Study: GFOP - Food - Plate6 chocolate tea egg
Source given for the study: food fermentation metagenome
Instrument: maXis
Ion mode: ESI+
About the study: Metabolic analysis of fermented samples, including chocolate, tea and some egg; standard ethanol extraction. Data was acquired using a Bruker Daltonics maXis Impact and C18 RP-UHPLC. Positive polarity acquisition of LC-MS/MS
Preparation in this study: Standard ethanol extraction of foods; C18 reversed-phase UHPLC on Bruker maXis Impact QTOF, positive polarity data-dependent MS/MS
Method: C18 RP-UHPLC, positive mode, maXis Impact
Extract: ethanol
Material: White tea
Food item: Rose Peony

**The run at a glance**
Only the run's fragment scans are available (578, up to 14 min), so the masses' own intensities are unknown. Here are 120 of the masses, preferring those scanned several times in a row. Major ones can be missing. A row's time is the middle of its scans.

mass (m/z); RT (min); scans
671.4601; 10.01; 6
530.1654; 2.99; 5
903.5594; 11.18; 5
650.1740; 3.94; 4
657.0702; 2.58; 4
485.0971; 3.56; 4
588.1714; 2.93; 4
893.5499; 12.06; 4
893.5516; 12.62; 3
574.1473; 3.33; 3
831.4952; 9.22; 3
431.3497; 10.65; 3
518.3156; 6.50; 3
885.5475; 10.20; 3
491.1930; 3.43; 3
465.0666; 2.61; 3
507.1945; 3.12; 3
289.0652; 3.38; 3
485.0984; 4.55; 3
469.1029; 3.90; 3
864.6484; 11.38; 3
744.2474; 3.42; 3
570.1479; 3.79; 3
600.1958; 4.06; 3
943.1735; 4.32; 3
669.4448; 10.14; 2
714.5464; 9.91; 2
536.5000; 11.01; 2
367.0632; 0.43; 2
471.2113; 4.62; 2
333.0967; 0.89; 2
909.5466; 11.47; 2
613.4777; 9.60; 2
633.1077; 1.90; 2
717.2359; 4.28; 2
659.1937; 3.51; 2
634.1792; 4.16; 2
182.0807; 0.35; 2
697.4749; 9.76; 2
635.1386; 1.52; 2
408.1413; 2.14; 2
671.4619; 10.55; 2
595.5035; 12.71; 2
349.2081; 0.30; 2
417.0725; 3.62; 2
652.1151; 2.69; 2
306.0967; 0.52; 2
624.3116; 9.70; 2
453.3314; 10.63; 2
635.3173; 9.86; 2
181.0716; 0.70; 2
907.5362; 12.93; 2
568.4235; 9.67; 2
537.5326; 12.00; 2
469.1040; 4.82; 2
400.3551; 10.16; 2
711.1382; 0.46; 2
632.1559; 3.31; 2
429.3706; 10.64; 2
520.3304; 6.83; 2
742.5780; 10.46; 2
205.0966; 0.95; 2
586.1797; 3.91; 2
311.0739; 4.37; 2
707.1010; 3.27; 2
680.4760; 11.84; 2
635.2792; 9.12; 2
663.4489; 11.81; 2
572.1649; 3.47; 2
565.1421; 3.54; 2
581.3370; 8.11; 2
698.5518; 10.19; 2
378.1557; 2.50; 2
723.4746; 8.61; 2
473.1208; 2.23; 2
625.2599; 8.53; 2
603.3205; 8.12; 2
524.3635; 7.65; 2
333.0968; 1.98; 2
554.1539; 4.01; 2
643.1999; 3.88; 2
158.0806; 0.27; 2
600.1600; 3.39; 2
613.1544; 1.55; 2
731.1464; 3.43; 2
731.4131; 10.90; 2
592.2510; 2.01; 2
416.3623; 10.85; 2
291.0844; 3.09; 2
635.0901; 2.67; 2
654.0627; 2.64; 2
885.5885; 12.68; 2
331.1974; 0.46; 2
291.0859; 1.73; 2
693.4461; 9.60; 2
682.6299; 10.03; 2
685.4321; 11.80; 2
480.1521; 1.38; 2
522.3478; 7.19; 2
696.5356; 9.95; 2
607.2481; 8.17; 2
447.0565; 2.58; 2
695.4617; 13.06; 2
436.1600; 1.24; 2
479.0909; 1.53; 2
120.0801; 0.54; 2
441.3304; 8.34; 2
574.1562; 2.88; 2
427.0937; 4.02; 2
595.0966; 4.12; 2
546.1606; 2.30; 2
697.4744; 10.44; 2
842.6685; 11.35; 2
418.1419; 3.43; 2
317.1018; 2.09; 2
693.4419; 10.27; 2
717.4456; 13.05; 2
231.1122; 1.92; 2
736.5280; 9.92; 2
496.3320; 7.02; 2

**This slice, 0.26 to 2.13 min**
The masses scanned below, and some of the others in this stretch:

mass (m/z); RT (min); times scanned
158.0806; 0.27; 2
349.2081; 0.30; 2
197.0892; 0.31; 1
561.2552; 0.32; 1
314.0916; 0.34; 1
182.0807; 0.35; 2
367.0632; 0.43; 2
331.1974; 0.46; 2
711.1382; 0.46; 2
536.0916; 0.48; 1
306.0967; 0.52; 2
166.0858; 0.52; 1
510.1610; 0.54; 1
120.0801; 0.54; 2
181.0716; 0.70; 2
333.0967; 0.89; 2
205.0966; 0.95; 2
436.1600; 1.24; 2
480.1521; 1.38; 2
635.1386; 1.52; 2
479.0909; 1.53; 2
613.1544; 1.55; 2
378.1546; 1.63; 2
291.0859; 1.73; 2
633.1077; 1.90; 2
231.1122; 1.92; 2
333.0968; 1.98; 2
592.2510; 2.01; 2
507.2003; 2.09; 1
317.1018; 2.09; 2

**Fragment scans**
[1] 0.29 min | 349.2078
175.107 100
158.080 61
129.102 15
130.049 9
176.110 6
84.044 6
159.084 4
Ion formula C14H29N4O6+; adduct and structure open. Confidence 1.00. Class: Carboxylic acids and derivatives.
Assigned peaks: 84.044 C4H6NO+; 129.102 C6H13N2O+; 130.049 C5H8NO3+; 158.080 C7H12NO3+; 175.107 C7H15N2O3+

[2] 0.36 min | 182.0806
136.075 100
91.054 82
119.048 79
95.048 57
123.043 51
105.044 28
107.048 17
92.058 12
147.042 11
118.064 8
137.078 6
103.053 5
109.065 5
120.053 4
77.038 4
[M+H]+, C9H11NO3, O=C(O)C(N)Cc1ccc(O)cc1, Tyrosine [level 2]. Class: Organic acids and derivatives > Carboxylic acids and derivatives.
Assigned peaks: 77.038 C6H5+ phenyl; 91.054 C7H7+ benzyl/tropylium; 95.048 C6H7O+ (piece *c1ccc(O)cc1); 103.053 C8H7+ (loss of CH5NO3); 107.048 C7H7O+ hydroxybenzyl; 109.065 C7H9O+ (piece *Cc1ccc(O)cc1); 118.064 C8H8N+ (loss of CH2O2 + H2O); 119.048 C8H7O+ (loss of CH5NO2); 123.043 C7H7O2+ (loss of C2H5NO); 136.075 C8H10NO+ tyrosine immonium; 147.042 C9H7O2+ (loss of H2O + NH3)

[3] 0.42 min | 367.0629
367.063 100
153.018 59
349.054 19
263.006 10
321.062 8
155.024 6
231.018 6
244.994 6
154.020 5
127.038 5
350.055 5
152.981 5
[M+Na]+ of C14H16O10; best candidate, uncertain: Theogallin, O=C(OC1CC(O)(C(=O)O)CC(O)C1O)c1cc(O)c(O)c(O)c1. A better scan would help confirm this. Confidence 0.68.
Assigned peaks: 127.038 C6H7O3+; 153.018 C7H5O4+; 367.063 C14H16NaO10+ (precursor)
Candidates for C14H16O10 [M+Na]+, with the chance of each: Theogallin, O=C(OC1CC(O)(C(=O)O)CC(O)C1O)c1cc(O)c(O)c(O)c1 0.68; 4-O-Galloylquinic acid, O=C(OC1C(O)CC(O)(C(=O)O)CC1O)c1cc(O)c(O)c(O)c1 0.12; O=C(O)C1(O)CC(O)C(O)C(O)(C(=O)c2cc(O)c(O)c(O)c2)C1 0.03; O=C(OC1(C(=O)O)CC(O)C(O)C(O)C1)c1cc(O)c(O)c(O)c1 0.03; other 0.14

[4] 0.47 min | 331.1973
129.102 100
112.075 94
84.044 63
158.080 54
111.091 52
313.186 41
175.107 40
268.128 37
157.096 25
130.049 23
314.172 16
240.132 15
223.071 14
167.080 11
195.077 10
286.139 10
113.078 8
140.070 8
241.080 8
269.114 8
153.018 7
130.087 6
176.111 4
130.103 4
Tentatively CCNC(=O)CCC(N)C(=O)NC(CCC(=O)NCC)C(=O)O or a related isomer (C14H26N4O5, [M+H]+). Confidence 0.51. Class: Carboxylic acids and derivatives.
Assigned peaks: 84.044 C4H6NO+; 111.091 C6H11N2+; 112.075 C6H10NO+; 129.102 C6H13N2O+; 130.049 C5H8NO3+; 140.070 C7H10NO2+; 153.018 C7H5O4+; 157.096 C7H13N2O2+; 158.080 C7H12NO3+; 167.080 C8H11N2O2+; 175.107 C7H15N2O3+; 240.132 C11H18N3O3+ (loss of C3H9NO2); 268.128 C12H18N3O4+; 286.139 C12H20N3O5+ (loss of C2H7N); 313.186 C14H25N4O4+ (loss of H2O)

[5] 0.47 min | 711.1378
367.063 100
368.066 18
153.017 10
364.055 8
Comes out with scan 3, and together they fit one molecule, C14H16O10, as [M+Na]+ there and [2M+Na]+ here. So this ion is probably C28H32NaO20+.
Assigned peaks: 153.017 C7H5O4+

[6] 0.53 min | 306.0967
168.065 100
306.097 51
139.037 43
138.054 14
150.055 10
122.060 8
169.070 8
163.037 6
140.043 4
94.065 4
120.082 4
Likely formula C15H15NO6 ([M+H]+, ion C15H16NO6+). Confidence 0.95.
Assigned peaks: 94.065 C6H8N+; 122.060 C7H8NO+; 138.054 C7H8NO2+; 139.037 C7H7O3+; 150.055 C8H8NO2+; 168.065 C8H10NO3+; 306.097 C15H16NO6+ (precursor)
Candidates for C15H15NO6 [M+H]+, with the chance of each: Nc1c(O)cc(C2Oc3cc(O)cc(O)c3CC2O)cc1O 0.15; Nc1cc(C2Oc3cc(O)cc(O)c3CC2O)cc(O)c1O (in silico) 0.04; other 0.81

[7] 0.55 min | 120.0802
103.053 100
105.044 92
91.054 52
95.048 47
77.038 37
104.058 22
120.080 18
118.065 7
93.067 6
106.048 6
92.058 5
Ion formula C8H10N+; adduct and structure open. May be an in-source fragment. Confidence 1.00.
Assigned peaks: 77.038 C6H5+ (loss of C2H5N); 91.054 C7H7+ (loss of CH3N); 103.053 C8H7+ (loss of NH3); 120.080 C8H10N+ (precursor)

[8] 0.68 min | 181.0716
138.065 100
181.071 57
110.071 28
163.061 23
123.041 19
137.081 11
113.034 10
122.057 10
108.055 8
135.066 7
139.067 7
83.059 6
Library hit: Theobromine; C7H8N4O2; [M+H]+; [nH]1c(=O)c2c(ncn2C)n(C)c1=O. No standard was run, so an isomer is possible. Compound class: Organoheterocyclic compounds / Imidazopyrimidines.
Assigned peaks: 108.055 C5H6N3+ (loss of C2H3NO2); 110.071 C5H8N3+ (loss of C2HNO2); 113.034 C4H5N2O2+ (loss of C3H4N2); 135.066 C6H7N4+ (loss of CH2O2); 137.081 C6H9N4+ (loss of CO2); 138.065 C6H8N3O+ (loss of HNCO); 163.061 C7H7N4O+ (loss of H2O); 181.071 C7H9N4O2+ (precursor)

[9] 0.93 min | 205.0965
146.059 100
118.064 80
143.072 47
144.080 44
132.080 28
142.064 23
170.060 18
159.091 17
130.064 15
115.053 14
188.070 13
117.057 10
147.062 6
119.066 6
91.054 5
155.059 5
Level 2: Tryptophan | C11H12N2O2 | [M+H]+ | NC(Cc1c[nH]c2ccccc12)C(=O)O. Belongs to Indoles and derivatives.
Assigned peaks: 91.054 C7H7+; 115.053 C9H7+ (loss of C2H6N2O2); 118.064 C8H8N+ (piece *c1c[nH]c2ccccc12); 130.064 C9H8N+ indolylmethyl (quinolinium); 132.080 C9H10N+ (piece *Cc1c[nH]c2ccccc12); 142.064 C10H8N+ (loss of CH5NO2); 143.072 C10H9N+•; 144.080 C10H10N+ (loss of CH3NO2); 146.059 C9H8NO+ (loss of C2H5NO); 159.091 C10H11N2+ tryptophan immonium; 170.060 C11H8NO+ (loss of H2O + NH3); 188.070 C11H10NO2+ (loss of NH3)

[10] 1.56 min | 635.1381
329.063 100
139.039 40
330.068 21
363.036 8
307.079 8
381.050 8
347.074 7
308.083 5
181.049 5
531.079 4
Ion formula C30H28NaO14+; adduct and structure open. Confidence 1.00. Class: Flavonoids.
Assigned peaks: 139.039 C7H7O3+; 181.049 C9H9O4+; 307.079 C15H15O7+

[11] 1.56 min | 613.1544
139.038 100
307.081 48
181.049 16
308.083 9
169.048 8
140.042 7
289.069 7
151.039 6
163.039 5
Ion formula C30H29O14+; adduct and structure open. Confidence 1.00. Class: Flavonoids.
Assigned peaks: 139.038 C7H7O3+; 151.039 C8H7O3+; 163.039 C9H7O3+; 169.048 C8H9O4+; 181.049 C9H9O4+; 289.069 C15H13O6+; 307.081 C15H15O7+

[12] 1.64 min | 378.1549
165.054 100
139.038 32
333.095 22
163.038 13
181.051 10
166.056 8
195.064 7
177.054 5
Tentative composition C19H24NO7+. Confidence 0.89.
Assigned peaks: 139.038 C7H7O3+; 163.038 C9H7O3+; 165.054 C9H9O3+; 177.054 C10H9O3+; 195.064 C10H11O4+; 333.095 C17H17O7+ (loss of C2H7N)

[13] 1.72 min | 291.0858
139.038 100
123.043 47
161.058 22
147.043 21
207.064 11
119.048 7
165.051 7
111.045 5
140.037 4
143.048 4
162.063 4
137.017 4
Putatively epicatechin (C15H14O6, [M+H]+): Oc1cc(O)c2c(c1)OC(c1ccc(O)c(O)c1)C(O)C2 Alternative with the same formula: 3`,4,4`,5,7-Pentahydroxyflavan (Oc1cc(O)c2c(c1)OC(c1ccc(O)c(O)c1)CC2O). Class: Phenylpropanoids and polyketides / Flavonoids.
Assigned peaks: 119.048 C8H7O+; 123.043 C7H7O2+; 139.038 C7H7O3+; 143.048 C10H7O+; 147.043 C9H7O2+; 161.058 C10H9O2+; 207.064 C11H11O4+ (loss of C4H4O2)

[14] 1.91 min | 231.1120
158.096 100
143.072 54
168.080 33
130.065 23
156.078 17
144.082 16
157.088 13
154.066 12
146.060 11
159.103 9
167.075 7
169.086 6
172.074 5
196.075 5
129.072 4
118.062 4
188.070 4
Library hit: Tetrahydroharman-3-carboxylic acid; C13H14N2O2; [M+H]+; C1(C(=O)O)Cc2c([nH]c3ccccc23)C(C)N1. (Alkaloids and derivatives / Harmala alkaloids).
Assigned peaks: 130.065 C9H8N+ indolylmethyl (quinolinium); 143.072 C10H9N+•; 146.060 C9H8NO+ (loss of C4H7NO); 157.088 C11H11N+•; 158.096 C11H12N+ (loss of C2H3NO2); 168.080 C12H10N+ (loss of CH5NO2); 188.070 C11H10NO2+ (loss of C2H5N); 196.075 C13H10NO+ (loss of H2O + NH3)

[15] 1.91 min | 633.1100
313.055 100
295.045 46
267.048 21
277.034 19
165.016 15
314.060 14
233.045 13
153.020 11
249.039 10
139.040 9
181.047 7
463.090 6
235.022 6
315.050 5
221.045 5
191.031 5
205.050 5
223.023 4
Likely formula C28H24O17 ([M+H]+, ion C28H25O17+). Confidence 0.96.
Assigned peaks: 223.023 C10H7O6+; 235.022 C11H7O6+; 249.039 C12H9O6+; 267.048 C12H11O7+; 277.034 C13H9O7+; 295.045 C13H11O8+; 313.055 C13H13O9+; 315.050 C16H11O7+
Candidates for C28H24O17 [M+H]+, with the chance of each: O=C(OC1Cc2c(O)cc3c(c2OC1c1cc(O)c(O)c(O)c1)C1(O)C(=O)OC(C(O)CO)C1(O)O3)c1cc(O)c(O)c(O)c1 0.37; O=C1OC(C(O)COc2c(O)cc(O)c3c2OC(c2cc(O)c(O)c(O)c2)C(OC(=O)c2cc(O)c(O)c(O)c2)C3)C(O)=C1O 0.03; other 0.60

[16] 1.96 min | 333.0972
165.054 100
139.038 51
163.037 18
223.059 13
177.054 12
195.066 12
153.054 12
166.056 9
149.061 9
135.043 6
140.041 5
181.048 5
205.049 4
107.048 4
Likely formula C17H16O7 ([M+H]+, ion C17H17O7+). Confidence 0.98.
Assigned peaks: 107.048 C7H7O+; 135.043 C8H7O2+; 139.038 C7H7O3+; 153.054 C8H9O3+; 165.054 C9H9O3+; 177.054 C10H9O3+; 181.048 C9H9O4+; 205.049 C11H9O4+; 223.059 C11H11O5+

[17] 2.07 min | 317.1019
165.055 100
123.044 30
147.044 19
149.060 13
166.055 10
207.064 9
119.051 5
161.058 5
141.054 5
Likely formula C17H16O6 ([M+H]+, ion C17H17O6+).

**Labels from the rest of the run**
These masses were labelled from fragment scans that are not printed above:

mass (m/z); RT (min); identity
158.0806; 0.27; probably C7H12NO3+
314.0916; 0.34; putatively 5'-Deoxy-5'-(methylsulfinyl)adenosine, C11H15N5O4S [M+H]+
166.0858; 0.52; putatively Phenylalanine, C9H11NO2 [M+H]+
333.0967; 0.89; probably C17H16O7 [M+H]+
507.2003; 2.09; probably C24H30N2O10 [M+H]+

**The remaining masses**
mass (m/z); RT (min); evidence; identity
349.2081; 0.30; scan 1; C14H29N4O6+
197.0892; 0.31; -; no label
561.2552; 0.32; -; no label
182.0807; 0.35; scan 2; putatively Tyrosine, C9H11NO3 [M+H]+
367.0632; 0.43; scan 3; tentatively Theogallin, C14H16O10 [M+Na]+
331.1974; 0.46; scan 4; tentatively CCNC(=O)CCC(N)C(=O)NC(CCC(=O)NCC)C(=O)O or an isomer, C14H26N4O5 [M+H]+
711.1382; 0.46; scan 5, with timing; probably [2M+Na]+ of the molecule that gives 367.0632 (tentatively Theogallin)
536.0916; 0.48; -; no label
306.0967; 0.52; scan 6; probably C15H15NO6 [M+H]+
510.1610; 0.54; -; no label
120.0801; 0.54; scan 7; C8H10N+
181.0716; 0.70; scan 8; putatively Theobromine, C7H8N4O2 [M+H]+
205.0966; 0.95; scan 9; putatively Tryptophan, C11H12N2O2 [M+H]+
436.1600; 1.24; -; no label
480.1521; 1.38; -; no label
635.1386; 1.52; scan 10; C30H28NaO14+
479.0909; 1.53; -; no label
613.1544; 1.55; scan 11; C30H29O14+
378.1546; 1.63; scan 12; tentatively C19H24NO7+
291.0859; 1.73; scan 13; putatively epicatechin or an isomer, C15H14O6 [M+H]+
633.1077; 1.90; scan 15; probably C28H24O17 [M+H]+
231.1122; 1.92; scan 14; putatively Tetrahydroharman-3-carboxylic acid, C13H14N2O2 [M+H]+
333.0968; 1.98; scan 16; probably C17H16O7 [M+H]+
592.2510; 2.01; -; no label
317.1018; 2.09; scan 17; probably C17H16O6 [M+H]+

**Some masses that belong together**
- At 0.43 min, 2 masses probably come from one molecule, tentatively Theogallin (C14H16O10): 367.0632 [M+Na]+ and 711.1382 [2M+Na]+.